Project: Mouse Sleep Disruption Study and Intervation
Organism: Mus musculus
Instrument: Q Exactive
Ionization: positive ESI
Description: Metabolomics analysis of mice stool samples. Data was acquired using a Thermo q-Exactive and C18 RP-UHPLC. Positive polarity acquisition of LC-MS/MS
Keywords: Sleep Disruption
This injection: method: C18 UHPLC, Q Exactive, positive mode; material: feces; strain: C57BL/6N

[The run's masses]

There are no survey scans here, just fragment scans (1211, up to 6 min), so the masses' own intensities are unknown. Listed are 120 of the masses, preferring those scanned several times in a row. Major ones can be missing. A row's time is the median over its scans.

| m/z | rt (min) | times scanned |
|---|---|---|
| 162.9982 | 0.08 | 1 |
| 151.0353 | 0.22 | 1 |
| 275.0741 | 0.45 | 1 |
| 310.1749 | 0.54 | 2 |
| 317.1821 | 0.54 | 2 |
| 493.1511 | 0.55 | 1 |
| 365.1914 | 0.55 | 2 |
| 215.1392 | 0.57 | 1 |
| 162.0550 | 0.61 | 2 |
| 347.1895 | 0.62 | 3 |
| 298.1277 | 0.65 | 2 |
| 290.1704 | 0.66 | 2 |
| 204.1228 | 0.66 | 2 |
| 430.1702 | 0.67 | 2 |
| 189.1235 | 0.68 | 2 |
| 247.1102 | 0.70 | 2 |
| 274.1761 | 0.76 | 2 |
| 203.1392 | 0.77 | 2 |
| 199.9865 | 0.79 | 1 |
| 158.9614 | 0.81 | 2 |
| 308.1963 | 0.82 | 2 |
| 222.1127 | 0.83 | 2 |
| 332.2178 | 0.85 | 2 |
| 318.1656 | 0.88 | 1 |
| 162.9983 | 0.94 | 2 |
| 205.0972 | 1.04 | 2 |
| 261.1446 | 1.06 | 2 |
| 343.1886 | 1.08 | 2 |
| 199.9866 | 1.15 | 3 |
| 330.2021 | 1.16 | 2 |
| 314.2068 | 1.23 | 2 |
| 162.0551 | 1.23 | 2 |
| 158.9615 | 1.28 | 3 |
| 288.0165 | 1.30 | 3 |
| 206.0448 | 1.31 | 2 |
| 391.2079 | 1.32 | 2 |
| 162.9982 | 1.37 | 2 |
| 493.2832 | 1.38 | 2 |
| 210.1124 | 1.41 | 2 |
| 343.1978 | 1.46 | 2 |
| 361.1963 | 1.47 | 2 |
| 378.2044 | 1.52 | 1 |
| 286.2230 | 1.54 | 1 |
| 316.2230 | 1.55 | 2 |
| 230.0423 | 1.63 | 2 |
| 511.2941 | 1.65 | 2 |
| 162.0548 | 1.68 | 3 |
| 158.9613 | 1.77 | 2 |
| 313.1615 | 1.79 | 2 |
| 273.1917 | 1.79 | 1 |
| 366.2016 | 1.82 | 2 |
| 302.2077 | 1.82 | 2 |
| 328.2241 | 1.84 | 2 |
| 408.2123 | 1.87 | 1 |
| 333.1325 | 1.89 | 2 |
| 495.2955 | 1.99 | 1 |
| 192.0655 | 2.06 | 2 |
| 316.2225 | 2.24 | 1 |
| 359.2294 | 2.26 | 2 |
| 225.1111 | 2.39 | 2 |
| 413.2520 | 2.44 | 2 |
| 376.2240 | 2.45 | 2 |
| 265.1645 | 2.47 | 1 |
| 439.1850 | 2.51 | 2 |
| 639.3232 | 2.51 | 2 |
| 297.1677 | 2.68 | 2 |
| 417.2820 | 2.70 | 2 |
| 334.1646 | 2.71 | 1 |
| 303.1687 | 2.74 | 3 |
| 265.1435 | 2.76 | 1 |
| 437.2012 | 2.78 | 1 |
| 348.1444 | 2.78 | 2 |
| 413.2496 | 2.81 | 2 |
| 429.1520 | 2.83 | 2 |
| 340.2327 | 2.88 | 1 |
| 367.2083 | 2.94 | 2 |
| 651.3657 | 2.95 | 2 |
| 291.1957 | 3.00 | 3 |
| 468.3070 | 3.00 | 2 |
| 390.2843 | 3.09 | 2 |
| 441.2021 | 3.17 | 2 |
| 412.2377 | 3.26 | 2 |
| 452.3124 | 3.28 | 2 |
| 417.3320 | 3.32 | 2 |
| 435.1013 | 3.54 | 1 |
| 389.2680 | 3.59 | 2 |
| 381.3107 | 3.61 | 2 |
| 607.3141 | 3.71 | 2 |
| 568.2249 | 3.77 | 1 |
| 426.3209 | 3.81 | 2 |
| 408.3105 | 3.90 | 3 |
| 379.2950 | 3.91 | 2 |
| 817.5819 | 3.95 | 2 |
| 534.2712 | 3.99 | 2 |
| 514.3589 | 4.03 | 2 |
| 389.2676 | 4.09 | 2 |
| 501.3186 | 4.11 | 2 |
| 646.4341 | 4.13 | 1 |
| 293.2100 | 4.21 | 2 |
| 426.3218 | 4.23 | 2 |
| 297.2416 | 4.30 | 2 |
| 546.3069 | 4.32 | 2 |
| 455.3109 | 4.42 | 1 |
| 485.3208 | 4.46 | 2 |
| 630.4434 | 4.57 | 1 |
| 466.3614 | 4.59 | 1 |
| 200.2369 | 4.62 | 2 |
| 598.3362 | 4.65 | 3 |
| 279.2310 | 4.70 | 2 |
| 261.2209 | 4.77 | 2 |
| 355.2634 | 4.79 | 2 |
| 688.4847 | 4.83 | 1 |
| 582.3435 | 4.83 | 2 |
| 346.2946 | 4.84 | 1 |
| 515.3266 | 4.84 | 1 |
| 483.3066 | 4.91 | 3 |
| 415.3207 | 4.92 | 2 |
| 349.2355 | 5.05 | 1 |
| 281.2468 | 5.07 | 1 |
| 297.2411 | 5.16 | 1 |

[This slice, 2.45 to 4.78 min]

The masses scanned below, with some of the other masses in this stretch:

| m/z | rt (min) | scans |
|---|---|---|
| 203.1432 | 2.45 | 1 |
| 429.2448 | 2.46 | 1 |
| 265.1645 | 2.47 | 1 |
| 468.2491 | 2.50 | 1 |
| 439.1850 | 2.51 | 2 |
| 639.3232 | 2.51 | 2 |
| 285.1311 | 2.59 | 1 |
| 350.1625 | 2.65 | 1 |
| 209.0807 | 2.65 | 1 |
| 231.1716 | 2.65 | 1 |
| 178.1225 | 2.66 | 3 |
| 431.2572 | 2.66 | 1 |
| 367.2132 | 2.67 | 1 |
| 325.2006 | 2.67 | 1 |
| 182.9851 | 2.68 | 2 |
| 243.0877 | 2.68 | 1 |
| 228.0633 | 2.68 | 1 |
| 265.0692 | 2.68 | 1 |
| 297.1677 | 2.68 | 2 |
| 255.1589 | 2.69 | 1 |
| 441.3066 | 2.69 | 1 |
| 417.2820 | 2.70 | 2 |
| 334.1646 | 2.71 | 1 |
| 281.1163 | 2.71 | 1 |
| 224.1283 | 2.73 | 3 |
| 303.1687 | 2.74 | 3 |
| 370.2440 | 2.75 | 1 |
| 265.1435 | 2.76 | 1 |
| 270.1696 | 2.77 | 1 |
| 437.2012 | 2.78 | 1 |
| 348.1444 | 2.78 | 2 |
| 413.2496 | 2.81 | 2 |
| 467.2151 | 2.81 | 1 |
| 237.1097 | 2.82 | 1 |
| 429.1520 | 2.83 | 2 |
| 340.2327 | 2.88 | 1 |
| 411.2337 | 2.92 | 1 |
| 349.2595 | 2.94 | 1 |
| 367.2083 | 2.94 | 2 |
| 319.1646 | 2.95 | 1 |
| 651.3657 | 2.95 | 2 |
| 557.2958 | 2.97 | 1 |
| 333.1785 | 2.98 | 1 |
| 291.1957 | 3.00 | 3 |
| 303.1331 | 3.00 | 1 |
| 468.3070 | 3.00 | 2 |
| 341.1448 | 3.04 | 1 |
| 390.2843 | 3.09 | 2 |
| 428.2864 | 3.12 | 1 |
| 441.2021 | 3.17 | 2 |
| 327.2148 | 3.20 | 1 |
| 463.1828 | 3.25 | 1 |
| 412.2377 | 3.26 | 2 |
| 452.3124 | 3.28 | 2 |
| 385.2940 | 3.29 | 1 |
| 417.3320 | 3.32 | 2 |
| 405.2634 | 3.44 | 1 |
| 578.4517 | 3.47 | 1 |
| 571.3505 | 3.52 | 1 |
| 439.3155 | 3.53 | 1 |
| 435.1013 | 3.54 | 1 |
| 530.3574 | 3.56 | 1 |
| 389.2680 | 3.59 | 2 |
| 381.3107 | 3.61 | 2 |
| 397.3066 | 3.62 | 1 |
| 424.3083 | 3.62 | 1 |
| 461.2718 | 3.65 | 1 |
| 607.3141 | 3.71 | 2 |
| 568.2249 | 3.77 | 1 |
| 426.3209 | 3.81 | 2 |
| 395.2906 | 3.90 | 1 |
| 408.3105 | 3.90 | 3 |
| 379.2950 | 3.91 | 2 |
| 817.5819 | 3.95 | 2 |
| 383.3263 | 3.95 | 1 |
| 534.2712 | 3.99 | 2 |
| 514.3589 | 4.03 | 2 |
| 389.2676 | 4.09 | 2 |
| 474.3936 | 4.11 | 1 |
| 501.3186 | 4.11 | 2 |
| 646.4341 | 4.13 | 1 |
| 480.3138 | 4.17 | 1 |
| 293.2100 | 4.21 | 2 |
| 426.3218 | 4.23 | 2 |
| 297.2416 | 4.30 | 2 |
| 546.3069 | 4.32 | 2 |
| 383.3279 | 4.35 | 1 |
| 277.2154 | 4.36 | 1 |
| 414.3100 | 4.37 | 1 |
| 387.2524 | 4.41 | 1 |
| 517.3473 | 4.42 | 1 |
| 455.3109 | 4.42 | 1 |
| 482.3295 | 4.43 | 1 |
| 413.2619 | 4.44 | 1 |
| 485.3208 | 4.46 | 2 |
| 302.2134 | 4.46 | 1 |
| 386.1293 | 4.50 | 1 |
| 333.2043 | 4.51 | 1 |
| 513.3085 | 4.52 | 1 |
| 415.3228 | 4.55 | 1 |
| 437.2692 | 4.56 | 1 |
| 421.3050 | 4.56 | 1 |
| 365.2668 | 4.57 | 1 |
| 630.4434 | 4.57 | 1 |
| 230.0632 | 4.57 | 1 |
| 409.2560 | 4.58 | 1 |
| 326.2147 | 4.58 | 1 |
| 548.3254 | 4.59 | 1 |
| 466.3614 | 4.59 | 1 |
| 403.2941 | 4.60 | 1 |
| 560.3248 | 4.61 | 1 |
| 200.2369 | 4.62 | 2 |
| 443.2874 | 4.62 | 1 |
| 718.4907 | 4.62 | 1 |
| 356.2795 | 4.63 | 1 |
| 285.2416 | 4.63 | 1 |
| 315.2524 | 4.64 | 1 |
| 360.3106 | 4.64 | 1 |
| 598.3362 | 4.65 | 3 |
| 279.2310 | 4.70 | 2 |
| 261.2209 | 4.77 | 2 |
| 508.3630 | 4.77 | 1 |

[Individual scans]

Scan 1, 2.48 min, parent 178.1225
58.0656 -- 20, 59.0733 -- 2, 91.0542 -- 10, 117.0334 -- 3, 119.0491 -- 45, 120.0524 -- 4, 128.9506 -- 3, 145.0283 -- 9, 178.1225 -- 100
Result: Composition C11H16NO+; not identified further. Confidence 1.00.
Assigned peaks: 178.1225 precursor; 119.0491 C8H7O+ loss of C3H9N; 91.0542 C7H7+ loss of C4H9NO; 58.0656 C3H8N+ loss of C8H8O
Possible structures for C11H16NO [M]+ (probability): (3-formylphenyl)methyl-trimethylazanium, C[N+](C)(C)Cc1cccc(C=O)c1 (34%); (2-formylphenyl)methyl-trimethylazanium, C[N+](C)(C)Cc1ccccc1C=O (27%); trimethyl(phenacyl)azanium, C[N+](C)(C)CC(=O)c1ccccc1 (16%); (4-formylphenyl)methyl-trimethylazanium, C[N+](C)(C)Cc1ccc(C=O)cc1 (4%); other (19%)

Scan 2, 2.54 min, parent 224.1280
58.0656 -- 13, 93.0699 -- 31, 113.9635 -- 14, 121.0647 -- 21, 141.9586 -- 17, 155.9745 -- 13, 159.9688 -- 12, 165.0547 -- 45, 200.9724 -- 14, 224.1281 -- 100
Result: Composition C12H18NO3+; not identified further. Confidence 1.00.
Assigned peaks: 224.1281 precursor; 165.0547 C9H9O3+ loss of C3H9N; 121.0647 C8H9O+ loss of C4H9NO2; 93.0699 C7H9+ loss of C5H9NO3; 58.0656 C3H8N+ loss of C9H10O3

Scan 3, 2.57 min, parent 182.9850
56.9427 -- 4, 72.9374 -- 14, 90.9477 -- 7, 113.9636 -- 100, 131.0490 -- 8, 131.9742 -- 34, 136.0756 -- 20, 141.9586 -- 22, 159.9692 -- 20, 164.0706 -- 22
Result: Reads as inorganic or metal-containing ion. Confidence 0.80.

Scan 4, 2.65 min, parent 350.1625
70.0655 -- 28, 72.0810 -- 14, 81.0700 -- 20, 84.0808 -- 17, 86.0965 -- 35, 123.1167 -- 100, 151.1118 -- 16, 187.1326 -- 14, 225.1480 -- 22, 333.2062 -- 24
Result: Fragments with one fitting formula: 123.1167 C9H15+, 86.0965 C5H12N+, 84.0808 C5H10N+, 81.0700 C6H9+, 72.0810 C4H10N+, 70.0655 C4H8N+. Commonly read as 86.0965 (leucine or isoleucine immonium), 84.0808 (lysine or pipecolate immonium), 70.0655 (proline immonium), though other structures fit. Ranked ion formulas (unconfirmed): C15H28NO6S+, score 0.34.

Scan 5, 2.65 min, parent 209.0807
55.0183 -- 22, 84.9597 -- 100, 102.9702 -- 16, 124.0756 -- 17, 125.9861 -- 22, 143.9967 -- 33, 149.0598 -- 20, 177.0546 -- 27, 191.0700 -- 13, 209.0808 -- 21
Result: Composition C11H13O4+; not identified further. This scan alone may not settle the call. Much of the strong signal is not assigned to this ion.

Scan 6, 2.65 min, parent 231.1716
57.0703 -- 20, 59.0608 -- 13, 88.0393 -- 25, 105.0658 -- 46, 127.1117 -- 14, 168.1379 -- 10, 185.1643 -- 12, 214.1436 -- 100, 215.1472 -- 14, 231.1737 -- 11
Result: C11H23N2O3+; most likely C11H22N2O3 as [M+H]+. No structure assigned. Confidence 0.98. Likely class: Carboxylic acids and derivatives.
Assigned peaks: 214.1436 C11H20NO3+ loss of NH3; 185.1643 C10H21N2O+ loss of CH2O2; 168.1379 C10H18NO+ loss of CH5NO2; 127.1117 C8H15O+ loss of C3H8N2O2; 105.0658 C3H9N2O2+ loss of C8H14O; 88.0393 C3H6NO2+ loss of C8H17NO; 59.0608 C2H7N2+ loss of C9H16O3; 57.0703 C4H9+ loss of C7H14N2O3
Possible structures for C11H22N2O3 [M+H]+ (probability): 2-amino-3-(octanoylamino)propanoic acid, CCCCCCCC(=O)NCC(N)C(=O)O (38%); CCCCCCCC(=O)NC(CN)C(=O)O (in silico) (9%); other (53%)

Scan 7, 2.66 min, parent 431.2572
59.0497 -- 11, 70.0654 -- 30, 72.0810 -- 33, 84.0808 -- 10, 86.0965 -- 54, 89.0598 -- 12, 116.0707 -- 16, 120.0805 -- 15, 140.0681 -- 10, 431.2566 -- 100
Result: Fragments with one fitting formula: 120.0805 C8H10N+, 116.0707 C5H10NO2+, 89.0598 C4H9O2+, 86.0965 C5H12N+, 84.0808 C5H10N+, 72.0810 C4H10N+, 70.0654 C4H8N+, 59.0497 C3H7O+. Commonly read as 120.0805 (phenylalanine immonium), 89.0598 (polyethylene glycol unit), 86.0965 (leucine or isoleucine immonium), though other structures fit. Ranked ion formulas (unconfirmed): C21H39N2O5S+, score 0.41.

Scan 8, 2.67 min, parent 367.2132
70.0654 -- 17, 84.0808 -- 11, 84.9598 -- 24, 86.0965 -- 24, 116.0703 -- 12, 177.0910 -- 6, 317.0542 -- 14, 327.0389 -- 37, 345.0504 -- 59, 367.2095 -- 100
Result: Fragments with one fitting formula: 116.0703 C5H10NO2+, 86.0965 C5H12N+, 84.0808 C5H10N+, 70.0654 C4H8N+. Commonly read as 86.0965 (leucine or isoleucine immonium), 84.0808 (lysine or pipecolate immonium), 70.0654 (proline immonium), though other structures fit.

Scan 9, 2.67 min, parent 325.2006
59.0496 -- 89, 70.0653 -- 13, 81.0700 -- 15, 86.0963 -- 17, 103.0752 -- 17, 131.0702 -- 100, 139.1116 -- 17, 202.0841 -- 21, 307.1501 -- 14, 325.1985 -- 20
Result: Fragments with one fitting formula: 86.0963 C5H12N+, 81.0700 C6H9+, 70.0653 C4H8N+, 59.0496 C3H7O+. Commonly read as 86.0963 (leucine or isoleucine immonium), though other structures fit.

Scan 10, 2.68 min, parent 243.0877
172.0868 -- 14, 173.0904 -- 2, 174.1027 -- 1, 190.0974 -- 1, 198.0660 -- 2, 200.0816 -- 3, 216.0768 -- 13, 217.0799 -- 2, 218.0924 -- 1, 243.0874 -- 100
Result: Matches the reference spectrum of lumichrome. Formula C12H10N4O2, ion [M+H]+, structure Cc1cc2nc3[nH]c(=O)[nH]c(=O)c3nc2cc1C.
Assigned peaks: 243.0874 precursor; 216.0768 C11H10N3O2+ loss of HCN; 200.0816 C11H10N3O+ loss of HNCO; 198.0660 C11H8N3O+ loss of CH3NO; 172.0868 C10H10N3+ loss of C2HNO2

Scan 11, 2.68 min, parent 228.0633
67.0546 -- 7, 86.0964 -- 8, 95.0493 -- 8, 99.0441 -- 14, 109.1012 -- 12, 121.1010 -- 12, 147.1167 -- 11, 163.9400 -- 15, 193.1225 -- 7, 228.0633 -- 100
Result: Reads as iron adduct ion (FeC4H18N3O4+). This scan alone may not settle the call. Confidence 0.75.

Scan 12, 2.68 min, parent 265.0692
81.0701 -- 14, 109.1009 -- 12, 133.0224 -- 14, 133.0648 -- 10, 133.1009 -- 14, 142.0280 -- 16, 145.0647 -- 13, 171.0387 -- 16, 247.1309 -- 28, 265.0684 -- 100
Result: Elutes with scan 10, and together they fit one molecule, C12H10N4O2, as [M+H]+ there and [M+Na]+ here. That would make the ion C12H10N4NaO2+.

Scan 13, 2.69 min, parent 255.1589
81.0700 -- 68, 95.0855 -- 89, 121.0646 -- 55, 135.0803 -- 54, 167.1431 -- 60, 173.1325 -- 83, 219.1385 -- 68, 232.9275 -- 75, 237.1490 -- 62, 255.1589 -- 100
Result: Composition C14H23O4+; not identified further. Confidence 0.99.
Assigned peaks: 255.1589 precursor; 237.1490 C14H21O3+ loss of H2O; 219.1385 C14H19O2+ loss of 2 H2O; 173.1325 C13H17+; 167.1431 C11H19O+ loss of C3H4O3; 135.0803 C9H11O+ loss of C5H12O3; 121.0646 C8H9O+ loss of C6H14O3; 95.0855 C7H11+ loss of C7H12O4; 81.0700 C6H9+ loss of C8H14O4

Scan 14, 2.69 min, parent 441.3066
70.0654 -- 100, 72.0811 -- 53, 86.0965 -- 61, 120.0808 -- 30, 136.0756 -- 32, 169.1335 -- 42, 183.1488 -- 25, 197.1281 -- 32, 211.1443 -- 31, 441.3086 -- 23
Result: C22H41N4O5+; most likely C22H40N4O5 as [M+H]+. No structure assigned. Confidence 0.95.
Assigned peaks: 441.3086 precursor; 211.1443 C11H19N2O2+; 197.1281 C10H17N2O2+; 183.1488 C10H19N2O+; 169.1335 C9H17N2O+; 136.0756 C8H10NO+; 120.0808 C8H10N+; 86.0965 C5H12N+; 72.0811 C4H10N+; 70.0654 C4H8N+

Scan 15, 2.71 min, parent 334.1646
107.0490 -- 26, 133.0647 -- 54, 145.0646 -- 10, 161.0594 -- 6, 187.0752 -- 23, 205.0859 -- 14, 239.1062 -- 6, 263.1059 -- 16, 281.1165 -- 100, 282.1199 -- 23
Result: C18H24NO5+; most likely C18H20O5 as [M+NH4]+. No structure assigned. Confidence 0.97.
Assigned peaks: 281.1165 C18H17O3+ loss of 2 H2O + NH3; 263.1059 C18H15O2+; 239.1062 C16H15O2+; 205.0859 C12H13O3+ loss of C6H11NO2; 187.0752 C12H11O2+ loss of C6H13NO3; 161.0594 C10H9O2+ loss of C8H15NO3; 145.0646 C10H9O+ loss of C8H15NO4; 133.0647 C9H9O+; 107.0490 C7H7O+

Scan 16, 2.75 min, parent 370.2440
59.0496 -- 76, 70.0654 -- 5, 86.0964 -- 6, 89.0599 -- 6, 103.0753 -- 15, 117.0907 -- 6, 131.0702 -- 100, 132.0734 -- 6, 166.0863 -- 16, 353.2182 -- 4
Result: C16H36NO8+; most likely C16H32O8 as [M+NH4]+. No structure assigned. Confidence 0.97.
Assigned peaks: 353.2182 C16H33O8+ loss of NH3; 166.0863 C9H12NO2+; 131.0702 C6H11O3+; 117.0907 C6H13O2+; 103.0753 C5H11O2+; 89.0599 C4H9O2+; 59.0496 C3H7O+

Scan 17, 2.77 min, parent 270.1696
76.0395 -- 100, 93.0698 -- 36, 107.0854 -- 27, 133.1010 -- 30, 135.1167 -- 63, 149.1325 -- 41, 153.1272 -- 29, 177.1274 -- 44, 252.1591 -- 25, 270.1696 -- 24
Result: C14H24NO4+; most likely C14H23NO4 as [M+H]+. No structure assigned. Confidence 0.71. Likely class: Carboxylic acids and derivatives.
Assigned peaks: 270.1696 precursor; 252.1591 C14H22NO3+ loss of H2O; 177.1274 C12H17O+ loss of C2H7NO3; 153.1272 C10H17O+ loss of C4H7NO3; 149.1325 C11H17+ loss of C3H7NO4; 135.1167 C10H15+ loss of C4H9NO4; 133.1010 C10H13+ loss of C4H11NO4; 107.0854 C8H11+ loss of C6H13NO4; 93.0698 C7H9+ loss of C7H15NO4; 76.0395 C2H6NO2+ loss of C12H18O2
Possible structures for C14H23NO4 [M+H]+ (probability): CCCCCC1C(=O)CCC1CC(=O)NCC(=O)O (in silico) (12%); other (88%)

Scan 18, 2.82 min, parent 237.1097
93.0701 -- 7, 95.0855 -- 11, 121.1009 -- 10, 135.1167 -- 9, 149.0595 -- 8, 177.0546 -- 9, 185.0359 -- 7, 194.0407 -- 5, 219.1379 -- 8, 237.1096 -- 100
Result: Fragments with one fitting formula: 135.1167 C10H15+, 121.1009 C9H13+, 95.0855 C7H11+, 93.0701 C7H9+.

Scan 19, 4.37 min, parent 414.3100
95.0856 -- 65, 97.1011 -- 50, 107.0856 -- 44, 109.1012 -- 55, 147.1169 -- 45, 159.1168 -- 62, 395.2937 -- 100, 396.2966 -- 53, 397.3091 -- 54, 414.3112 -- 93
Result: Tentative composition C27H41O3+. The selected precursor is its M+1 isotope peak. Confidence 0.81.

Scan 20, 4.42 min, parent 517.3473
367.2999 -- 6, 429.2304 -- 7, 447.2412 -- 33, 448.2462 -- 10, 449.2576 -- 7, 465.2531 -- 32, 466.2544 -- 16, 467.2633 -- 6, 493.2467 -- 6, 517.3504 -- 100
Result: Tentative composition C31H49O6+. This scan alone may not settle the call.

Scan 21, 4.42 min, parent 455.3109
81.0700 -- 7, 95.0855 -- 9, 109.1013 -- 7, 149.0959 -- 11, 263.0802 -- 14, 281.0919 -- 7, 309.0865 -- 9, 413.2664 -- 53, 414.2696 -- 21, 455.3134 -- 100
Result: Tentative composition C27H44NaO4+. Another ion of the same compound would help confirm this. Confidence 0.78.
Assigned peaks: 455.3134 precursor; 413.2664 C24H38NaO4+ loss of C3H6; 149.0959 C10H13O+; 109.1013 C8H13+; 95.0855 C7H11+; 81.0700 C6H9+

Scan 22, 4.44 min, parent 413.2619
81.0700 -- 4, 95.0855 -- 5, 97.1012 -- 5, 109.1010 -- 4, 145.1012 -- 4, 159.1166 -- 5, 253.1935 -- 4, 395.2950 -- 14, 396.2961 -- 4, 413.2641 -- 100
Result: C24H38NaO4+; most likely C24H38O4 as [M+Na]+. No structure assigned. Confidence 0.74.
Assigned peaks: 413.2641 precursor; 159.1166 C12H15+; 145.1012 C11H13+; 109.1010 C8H13+; 97.1012 C7H13+; 95.0855 C7H11+; 81.0700 C6H9+
Possible structures for C24H38O4 [M+Na]+ (probability): 12-Ketolithocholic acid, CC(CCC(=O)O)C1CCC2C3CCC4CC(O)CCC4(C)C3CC(=O)C12C (9%); CC(CCC(=O)O)C1CCC2C3CC(=O)C4CC(O)CCC4(C)C3CCC12C (6%); 3a,7k-chenodeoxy-cholic-acid, CC(CCC(=O)O)C1CCC2C3C(=O)CC4CC(O)CCC4(C)C3CCC12C (5%); other (80%)

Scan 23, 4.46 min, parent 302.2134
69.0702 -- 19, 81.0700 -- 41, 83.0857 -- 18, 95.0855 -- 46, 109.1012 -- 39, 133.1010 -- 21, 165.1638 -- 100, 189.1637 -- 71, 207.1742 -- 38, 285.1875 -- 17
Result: Tentative composition C16H32NO2S+. Confidence 0.81.
Assigned peaks: 285.1875 C16H29O2S+ loss of NH3; 207.1742 C14H23O+; 189.1637 C14H21+; 165.1638 C12H21+ loss of C4H11NO2S; 133.1010 C10H13+; 109.1012 C8H13+ loss of C8H19NO2S; 95.0855 C7H11+; 83.0857 C6H11+; 81.0700 C6H9+; 69.0702 C5H9+

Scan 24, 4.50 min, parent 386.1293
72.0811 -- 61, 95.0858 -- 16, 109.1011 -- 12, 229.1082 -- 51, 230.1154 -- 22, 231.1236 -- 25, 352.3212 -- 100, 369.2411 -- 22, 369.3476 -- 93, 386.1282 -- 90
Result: Tentative composition C18H20N5O3S+.

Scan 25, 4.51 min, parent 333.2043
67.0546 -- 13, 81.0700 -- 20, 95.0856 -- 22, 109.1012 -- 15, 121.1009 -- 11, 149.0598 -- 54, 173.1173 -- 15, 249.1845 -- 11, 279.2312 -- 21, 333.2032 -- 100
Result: Tentative composition C18H30NaO4+. Confidence 0.56.
Assigned peaks: 333.2032 precursor; 249.1845 C16H25O2+ loss of C2H5NaO2; 173.1173 C9H17O3+ loss of C9H13NaO; 149.0598 C9H9O2+; 121.1009 C9H13+; 109.1012 C8H13+; 95.0856 C7H11+; 81.0700 C6H9+; 67.0546 C5H7+

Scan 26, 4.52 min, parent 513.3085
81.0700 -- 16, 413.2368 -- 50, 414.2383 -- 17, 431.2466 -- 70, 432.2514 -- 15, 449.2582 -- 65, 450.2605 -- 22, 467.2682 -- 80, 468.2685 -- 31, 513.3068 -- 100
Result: Mass differences fit C2H6O to 467.2682. Fragments with one fitting formula: 81.0700 C6H9+.

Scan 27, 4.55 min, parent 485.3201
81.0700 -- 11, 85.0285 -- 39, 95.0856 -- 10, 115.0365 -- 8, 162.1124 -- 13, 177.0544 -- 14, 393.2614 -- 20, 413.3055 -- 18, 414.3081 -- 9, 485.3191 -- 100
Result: Fragments with one fitting formula: 95.0856 C7H11+, 85.0285 C4H5O2+, 81.0700 C6H9+.

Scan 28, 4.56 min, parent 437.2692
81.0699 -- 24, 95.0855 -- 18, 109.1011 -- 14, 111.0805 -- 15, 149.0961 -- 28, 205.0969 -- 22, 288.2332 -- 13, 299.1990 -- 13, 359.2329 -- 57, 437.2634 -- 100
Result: Fragments with one fitting formula: 109.1011 C8H13+, 95.0855 C7H11+, 81.0699 C6H9+.

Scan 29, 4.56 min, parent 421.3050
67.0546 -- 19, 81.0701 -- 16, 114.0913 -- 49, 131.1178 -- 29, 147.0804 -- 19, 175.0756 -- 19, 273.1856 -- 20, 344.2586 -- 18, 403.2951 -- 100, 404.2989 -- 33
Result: C24H41N2O4+; most likely C24H40N2O4 as [M+H]+. No structure assigned. Confidence 0.83.
Assigned peaks: 403.2951 C24H39N2O3+ loss of H2O; 344.2586 C22H34NO2+ loss of C2H7NO2; 273.1856 C18H25O2+ loss of C6H16N2O2; 175.0756 C11H11O2+; 147.0804 C10H11O+; 131.1178 C6H15N2O+; 114.0913 C6H12NO+; 81.0701 C6H9+; 67.0546 C5H7+

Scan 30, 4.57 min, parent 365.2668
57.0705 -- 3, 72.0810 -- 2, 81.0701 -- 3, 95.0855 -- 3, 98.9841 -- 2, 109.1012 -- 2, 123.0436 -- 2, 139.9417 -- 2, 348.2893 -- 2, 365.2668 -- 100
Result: Tentative composition C22H37O4+. This scan alone may not settle the call. Confidence 0.87.
Assigned peaks: 365.2668 precursor; 123.0436 C7H7O2+; 109.1012 C8H13+; 95.0855 C7H11+; 81.0701 C6H9+; 57.0705 C4H9+

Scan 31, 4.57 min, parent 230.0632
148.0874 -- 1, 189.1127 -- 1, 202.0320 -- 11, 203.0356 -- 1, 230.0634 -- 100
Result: C13H12NOS+; most likely C13H11NOS as [M+H]+. No structure assigned. Confidence 0.89.
Assigned peaks: 230.0634 precursor; 202.0320 C11H8NOS+ loss of C2H4
Possible structures for C13H11NOS [M+H]+ (probability): CCN1C(=O)c2cccc3c(S)ccc1c23 (in silico) (13%); other (87%)

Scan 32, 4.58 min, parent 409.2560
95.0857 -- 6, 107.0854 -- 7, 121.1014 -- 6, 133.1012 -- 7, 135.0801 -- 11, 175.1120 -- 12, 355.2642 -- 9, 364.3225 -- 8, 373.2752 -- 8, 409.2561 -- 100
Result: Fragments with one fitting formula: 133.1012 C10H13+, 121.1014 C9H13+, 107.0854 C8H11+, 95.0857 C7H11+.

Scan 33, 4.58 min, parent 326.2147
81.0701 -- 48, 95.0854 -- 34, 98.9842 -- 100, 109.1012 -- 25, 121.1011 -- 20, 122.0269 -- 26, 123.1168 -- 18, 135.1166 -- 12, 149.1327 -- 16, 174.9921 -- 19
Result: Composition C18H32NO2S+; not identified further. Confidence 1.00.
Assigned peaks: 149.1327 C11H17+ loss of C7H15NO2S; 135.1166 C10H15+ loss of C8H17NO2S; 123.1168 C9H15+; 122.0269 C3H8NO2S+; 121.1011 C9H13+; 109.1012 C8H13+; 95.0854 C7H11+; 81.0701 C6H9+

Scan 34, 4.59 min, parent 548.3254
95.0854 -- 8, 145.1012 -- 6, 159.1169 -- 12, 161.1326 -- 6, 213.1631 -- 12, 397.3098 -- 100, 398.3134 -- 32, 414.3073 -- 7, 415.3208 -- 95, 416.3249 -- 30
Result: C27H50NO8S+; most likely C27H46O8S as [M+NH4]+. No structure assigned.

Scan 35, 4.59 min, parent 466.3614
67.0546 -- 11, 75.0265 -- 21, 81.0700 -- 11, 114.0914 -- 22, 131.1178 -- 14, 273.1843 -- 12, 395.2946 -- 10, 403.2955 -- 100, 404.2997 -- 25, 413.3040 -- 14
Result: Fragments with one fitting formula: 81.0700 C6H9+, 67.0546 C5H7+.

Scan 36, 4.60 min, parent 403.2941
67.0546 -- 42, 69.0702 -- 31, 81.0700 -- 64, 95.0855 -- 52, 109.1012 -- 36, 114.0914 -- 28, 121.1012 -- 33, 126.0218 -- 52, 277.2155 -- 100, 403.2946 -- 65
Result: Appears at about the same time as scan 29, and together they fit one molecule, C24H40N2O4, as [M+H]+ there and [M+H-H2O]+ here. That would make the ion C24H39N2O3+.
Assigned peaks: 403.2946 precursor; 277.2155 C18H29O2+ loss of C6H10N2O; 121.1012 C9H13+; 114.0914 C6H12NO+; 109.1012 C8H13+; 95.0855 C7H11+; 81.0700 C6H9+; 69.0702 C5H9+; 67.0546 C5H7+

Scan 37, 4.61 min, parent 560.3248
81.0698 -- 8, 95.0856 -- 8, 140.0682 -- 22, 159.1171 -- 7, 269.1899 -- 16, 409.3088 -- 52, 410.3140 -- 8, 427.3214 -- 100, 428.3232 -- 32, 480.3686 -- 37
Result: Tentative composition C28H50NO8S+. Confidence 0.76.
Assigned peaks: 480.3686 C28H50NO5+ loss of SO3; 427.3214 C25H47O3S+ loss of C3H3NO5; 269.1899 C19H25O+; 159.1171 C12H15+; 95.0856 C7H11+; 81.0698 C6H9+

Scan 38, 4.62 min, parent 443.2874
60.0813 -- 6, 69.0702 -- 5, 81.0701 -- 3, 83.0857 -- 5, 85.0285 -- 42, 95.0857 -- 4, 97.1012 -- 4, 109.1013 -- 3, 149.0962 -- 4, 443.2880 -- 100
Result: Comes out with scan 29, and the two masses fit one molecule, C24H40N2O4, as [M+H]+ there and [M+Na]+ here. The ion is then C24H40N2NaO4+.
Assigned peaks: 443.2880 precursor; 149.0962 C10H13O+; 109.1013 C8H13+; 97.1012 C7H13+; 95.0857 C7H11+; 85.0285 C4H5O2+; 83.0857 C6H11+; 81.0701 C6H9+; 69.0702 C5H9+; 60.0813 C3H10N+

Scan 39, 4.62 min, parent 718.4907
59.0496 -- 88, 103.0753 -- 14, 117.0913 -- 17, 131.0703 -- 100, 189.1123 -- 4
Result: Fragments with one fitting formula: 59.0496 C3H7O+. Ranked ion formulas (unconfirmed): C41H68NO9+, score 0.21.

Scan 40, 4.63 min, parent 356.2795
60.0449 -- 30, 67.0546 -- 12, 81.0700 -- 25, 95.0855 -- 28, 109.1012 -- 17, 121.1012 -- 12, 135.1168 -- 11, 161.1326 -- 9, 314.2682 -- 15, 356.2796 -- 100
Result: C20H38NO4+; most likely C20H37NO4 as [M+H]+. No structure assigned. Confidence 0.77.
Assigned peaks: 356.2796 precursor; 314.2682 C18H36NO3+ loss of C2H2O; 161.1326 C12H17+; 135.1168 C10H15+; 121.1012 C9H13+; 109.1012 C8H13+; 95.0855 C7H11+; 81.0700 C6H9+; 67.0546 C5H7+; 60.0449 C2H6NO+

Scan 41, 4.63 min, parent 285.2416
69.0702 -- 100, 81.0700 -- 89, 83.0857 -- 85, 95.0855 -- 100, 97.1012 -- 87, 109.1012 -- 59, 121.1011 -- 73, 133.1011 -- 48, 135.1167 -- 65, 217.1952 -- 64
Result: Composition C17H33O3+; not identified further. Confidence 1.00. Likely class: Fatty Acyls.
Assigned peaks: 217.1952 C16H25+; 135.1167 C10H15+; 133.1011 C10H13+; 121.1011 C9H13+; 109.1012 C8H13+ loss of C9H20O3; 97.1012 C7H13+ loss of C10H20O3; 95.0855 C7H11+ loss of C10H22O3; 83.0857 C6H11+; 81.0700 C6H9+; 69.0702 C5H9+

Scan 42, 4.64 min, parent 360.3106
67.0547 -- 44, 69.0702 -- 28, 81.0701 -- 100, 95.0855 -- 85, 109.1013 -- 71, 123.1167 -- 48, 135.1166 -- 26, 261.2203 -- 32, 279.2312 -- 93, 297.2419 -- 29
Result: C20H42NO4+; most likely C20H38O4 as [M+NH4]+. No structure assigned. Confidence 0.87.
Assigned peaks: 297.2419 C18H33O3+; 279.2312 C18H31O2+; 261.2203 C18H29O+; 135.1166 C10H15+; 123.1167 C9H15+; 109.1013 C8H13+; 95.0855 C7H11+; 81.0701 C6H9+; 69.0702 C5H9+; 67.0547 C5H7+

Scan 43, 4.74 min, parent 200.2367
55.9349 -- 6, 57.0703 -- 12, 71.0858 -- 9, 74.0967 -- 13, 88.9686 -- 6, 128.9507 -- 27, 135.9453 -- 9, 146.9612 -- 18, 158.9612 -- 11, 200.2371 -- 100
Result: Tentative composition C13H30N+.

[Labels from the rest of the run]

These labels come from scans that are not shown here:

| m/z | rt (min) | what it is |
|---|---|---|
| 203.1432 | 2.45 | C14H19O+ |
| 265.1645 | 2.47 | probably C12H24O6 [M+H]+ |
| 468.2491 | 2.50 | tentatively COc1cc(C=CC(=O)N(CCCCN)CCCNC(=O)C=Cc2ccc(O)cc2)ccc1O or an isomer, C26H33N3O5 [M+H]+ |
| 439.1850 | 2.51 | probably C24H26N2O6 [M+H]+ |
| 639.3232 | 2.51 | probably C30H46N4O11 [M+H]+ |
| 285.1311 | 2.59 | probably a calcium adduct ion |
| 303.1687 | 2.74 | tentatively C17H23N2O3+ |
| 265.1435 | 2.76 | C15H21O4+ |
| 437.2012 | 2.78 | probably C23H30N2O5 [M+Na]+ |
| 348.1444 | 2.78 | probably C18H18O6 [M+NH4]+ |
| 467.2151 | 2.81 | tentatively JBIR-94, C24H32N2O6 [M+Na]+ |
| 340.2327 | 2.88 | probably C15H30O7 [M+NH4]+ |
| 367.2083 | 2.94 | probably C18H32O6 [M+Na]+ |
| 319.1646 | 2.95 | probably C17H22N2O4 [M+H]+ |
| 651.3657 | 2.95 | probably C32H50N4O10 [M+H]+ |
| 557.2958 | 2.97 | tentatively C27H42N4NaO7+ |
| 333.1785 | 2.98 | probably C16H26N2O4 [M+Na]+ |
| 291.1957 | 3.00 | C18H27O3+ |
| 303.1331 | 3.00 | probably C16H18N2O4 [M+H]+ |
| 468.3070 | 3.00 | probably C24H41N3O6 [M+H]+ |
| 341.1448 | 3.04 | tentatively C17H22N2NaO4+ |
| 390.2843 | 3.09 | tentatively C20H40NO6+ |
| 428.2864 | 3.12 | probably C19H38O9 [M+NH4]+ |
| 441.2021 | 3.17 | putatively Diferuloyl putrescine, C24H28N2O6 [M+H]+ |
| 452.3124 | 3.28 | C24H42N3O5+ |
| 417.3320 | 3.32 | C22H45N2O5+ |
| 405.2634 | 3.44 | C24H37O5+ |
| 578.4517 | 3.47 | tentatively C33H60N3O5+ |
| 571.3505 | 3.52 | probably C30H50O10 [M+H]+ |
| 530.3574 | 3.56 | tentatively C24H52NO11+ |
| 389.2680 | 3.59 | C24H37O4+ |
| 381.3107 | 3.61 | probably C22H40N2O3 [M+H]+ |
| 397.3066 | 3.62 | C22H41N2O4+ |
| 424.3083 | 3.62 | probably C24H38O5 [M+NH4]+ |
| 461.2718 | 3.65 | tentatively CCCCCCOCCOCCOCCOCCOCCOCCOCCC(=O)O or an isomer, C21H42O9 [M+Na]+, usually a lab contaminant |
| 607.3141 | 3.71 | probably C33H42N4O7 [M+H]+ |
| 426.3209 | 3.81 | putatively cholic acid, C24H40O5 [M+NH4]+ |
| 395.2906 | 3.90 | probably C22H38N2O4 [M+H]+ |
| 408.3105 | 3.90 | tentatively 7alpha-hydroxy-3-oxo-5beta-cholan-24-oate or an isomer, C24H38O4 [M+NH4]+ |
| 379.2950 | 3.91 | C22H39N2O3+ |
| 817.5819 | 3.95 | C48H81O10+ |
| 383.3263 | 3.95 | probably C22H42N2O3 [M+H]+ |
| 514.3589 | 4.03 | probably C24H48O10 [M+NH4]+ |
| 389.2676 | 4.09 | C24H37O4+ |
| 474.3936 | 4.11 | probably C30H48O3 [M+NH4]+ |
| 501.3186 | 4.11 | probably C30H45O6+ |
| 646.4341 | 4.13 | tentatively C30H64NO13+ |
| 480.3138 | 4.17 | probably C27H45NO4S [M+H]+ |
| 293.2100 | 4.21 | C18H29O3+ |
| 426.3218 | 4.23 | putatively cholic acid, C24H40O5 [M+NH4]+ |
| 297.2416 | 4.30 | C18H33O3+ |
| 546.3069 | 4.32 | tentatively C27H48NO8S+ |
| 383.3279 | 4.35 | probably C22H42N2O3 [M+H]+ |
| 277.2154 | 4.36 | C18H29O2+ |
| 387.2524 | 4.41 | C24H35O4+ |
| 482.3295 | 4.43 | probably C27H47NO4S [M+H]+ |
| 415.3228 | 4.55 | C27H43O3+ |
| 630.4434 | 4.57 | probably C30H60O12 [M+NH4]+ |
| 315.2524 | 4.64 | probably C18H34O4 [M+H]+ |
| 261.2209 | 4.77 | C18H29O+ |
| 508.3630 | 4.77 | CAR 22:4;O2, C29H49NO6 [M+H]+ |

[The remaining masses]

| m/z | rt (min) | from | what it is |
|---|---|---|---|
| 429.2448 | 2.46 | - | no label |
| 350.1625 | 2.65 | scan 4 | no label |
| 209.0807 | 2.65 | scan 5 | probably C11H13O4+ (the spectrum may be mixed) |
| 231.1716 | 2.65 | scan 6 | probably C11H22N2O3 [M+H]+ |
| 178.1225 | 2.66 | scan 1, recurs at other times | C11H16NO+ (perhaps background, or a peak's tail) |
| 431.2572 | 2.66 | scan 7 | no label |
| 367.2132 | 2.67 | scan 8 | no label |
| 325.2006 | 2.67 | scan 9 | no label |
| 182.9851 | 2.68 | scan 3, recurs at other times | probably an inorganic or metal-containing ion (perhaps background, or a peak's tail) |
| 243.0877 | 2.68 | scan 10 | putatively lumichrome, C12H10N4O2 [M+H]+ |
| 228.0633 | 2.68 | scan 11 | probably an iron adduct ion |
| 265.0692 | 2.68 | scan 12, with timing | probably [M+Na]+ of the molecule that gives 243.0877 (putatively lumichrome) |
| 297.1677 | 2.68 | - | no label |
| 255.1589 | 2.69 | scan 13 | C14H23O4+ |
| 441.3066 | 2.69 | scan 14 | probably C22H40N4O5 [M+H]+ |
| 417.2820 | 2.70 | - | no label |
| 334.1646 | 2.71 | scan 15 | probably C18H20O5 [M+NH4]+ |
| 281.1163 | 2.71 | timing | probably [M+H-2H2O]+ of the molecule that gives 334.1646 (C18H20O5) |
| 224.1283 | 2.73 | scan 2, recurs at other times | C12H18NO3+ (perhaps background, or a peak's tail) |
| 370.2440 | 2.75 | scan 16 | probably C16H32O8 [M+NH4]+ |
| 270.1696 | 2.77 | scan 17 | probably C14H23NO4 [M+H]+ |
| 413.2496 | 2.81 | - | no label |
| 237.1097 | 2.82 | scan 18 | no label |
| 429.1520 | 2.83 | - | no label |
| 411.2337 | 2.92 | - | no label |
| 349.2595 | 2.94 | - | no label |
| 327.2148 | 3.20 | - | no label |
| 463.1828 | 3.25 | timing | probably [M+Na]+ of the molecule that gives 441.2021 (putatively Diferuloyl putrescine) |
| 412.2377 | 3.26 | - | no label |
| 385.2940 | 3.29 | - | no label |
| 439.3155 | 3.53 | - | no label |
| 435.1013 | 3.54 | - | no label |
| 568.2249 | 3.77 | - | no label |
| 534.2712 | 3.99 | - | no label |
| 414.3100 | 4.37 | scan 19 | perhaps an isotope peak of C27H41O3+ |
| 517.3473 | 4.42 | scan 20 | tentatively C31H49O6+ |
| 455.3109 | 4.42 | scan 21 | tentatively C27H44NaO4+ |
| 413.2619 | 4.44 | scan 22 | probably C24H38O4 [M+Na]+ |
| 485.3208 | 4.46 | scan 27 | no label |
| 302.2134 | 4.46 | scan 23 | tentatively C16H32NO2S+ |
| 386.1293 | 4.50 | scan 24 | tentatively C18H20N5O3S+ |
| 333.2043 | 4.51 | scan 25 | tentatively C18H30NaO4+ |
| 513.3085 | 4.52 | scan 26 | no label |
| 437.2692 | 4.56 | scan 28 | no label |
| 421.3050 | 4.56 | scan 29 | probably C24H40N2O4 [M+H]+ |
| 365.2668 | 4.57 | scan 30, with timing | tentatively C22H37O4+, though it may just be [M+Na]+ of the molecule that gives 360.3106 (C20H38O4) |
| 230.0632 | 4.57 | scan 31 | probably C13H11NOS [M+H]+ |
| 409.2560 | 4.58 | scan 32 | no label |
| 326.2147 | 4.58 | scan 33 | C18H32NO2S+ |
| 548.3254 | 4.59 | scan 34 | probably C27H46O8S [M+NH4]+ |
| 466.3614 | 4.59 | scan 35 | no label |
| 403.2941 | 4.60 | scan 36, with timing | probably [M+H-H2O]+ of the molecule that gives 421.3050 (C24H40N2O4) |
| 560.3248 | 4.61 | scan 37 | tentatively C28H50NO8S+ |
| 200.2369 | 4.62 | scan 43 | tentatively C13H30N+ |
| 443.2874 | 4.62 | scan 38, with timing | probably [M+Na]+ of the molecule that gives 421.3050 (C24H40N2O4) |
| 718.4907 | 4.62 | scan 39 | no label |
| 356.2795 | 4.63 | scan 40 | probably C20H37NO4 [M+H]+ |
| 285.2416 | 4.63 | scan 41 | C17H33O3+ |
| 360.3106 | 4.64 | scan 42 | probably C20H38O4 [M+NH4]+ |
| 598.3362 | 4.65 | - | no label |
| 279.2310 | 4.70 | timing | probably [M+H-2H2O]+ of the molecule that gives 315.2524 (C18H34O4) |

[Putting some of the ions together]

- At 2.68 min, 2 masses probably come from one molecule, putatively lumichrome (C12H10N4O2): 243.0877 [M+H]+ and 265.0692 [M+Na]+.
- At 2.71 min, 2 masses probably come from one molecule, C18H20O5: 334.1646 [M+NH4]+ and 281.1163 [M+H-2H2O]+.
- At 3.17 min, 2 masses probably come from one molecule, putatively Diferuloyl putrescine (C24H28N2O6): 441.2021 [M+H]+ and 463.1828 [M+Na]+.
- At 4.56 min, 3 masses probably come from one molecule, C24H40N2O4: 421.3050 [M+H]+, 443.2874 [M+Na]+ and 403.2941 [M+H-H2O]+.
- At 4.64 min, 2 masses probably come from one molecule, C18H34O4: 315.2524 [M+H]+ and 279.2310 [M+H-2H2O]+.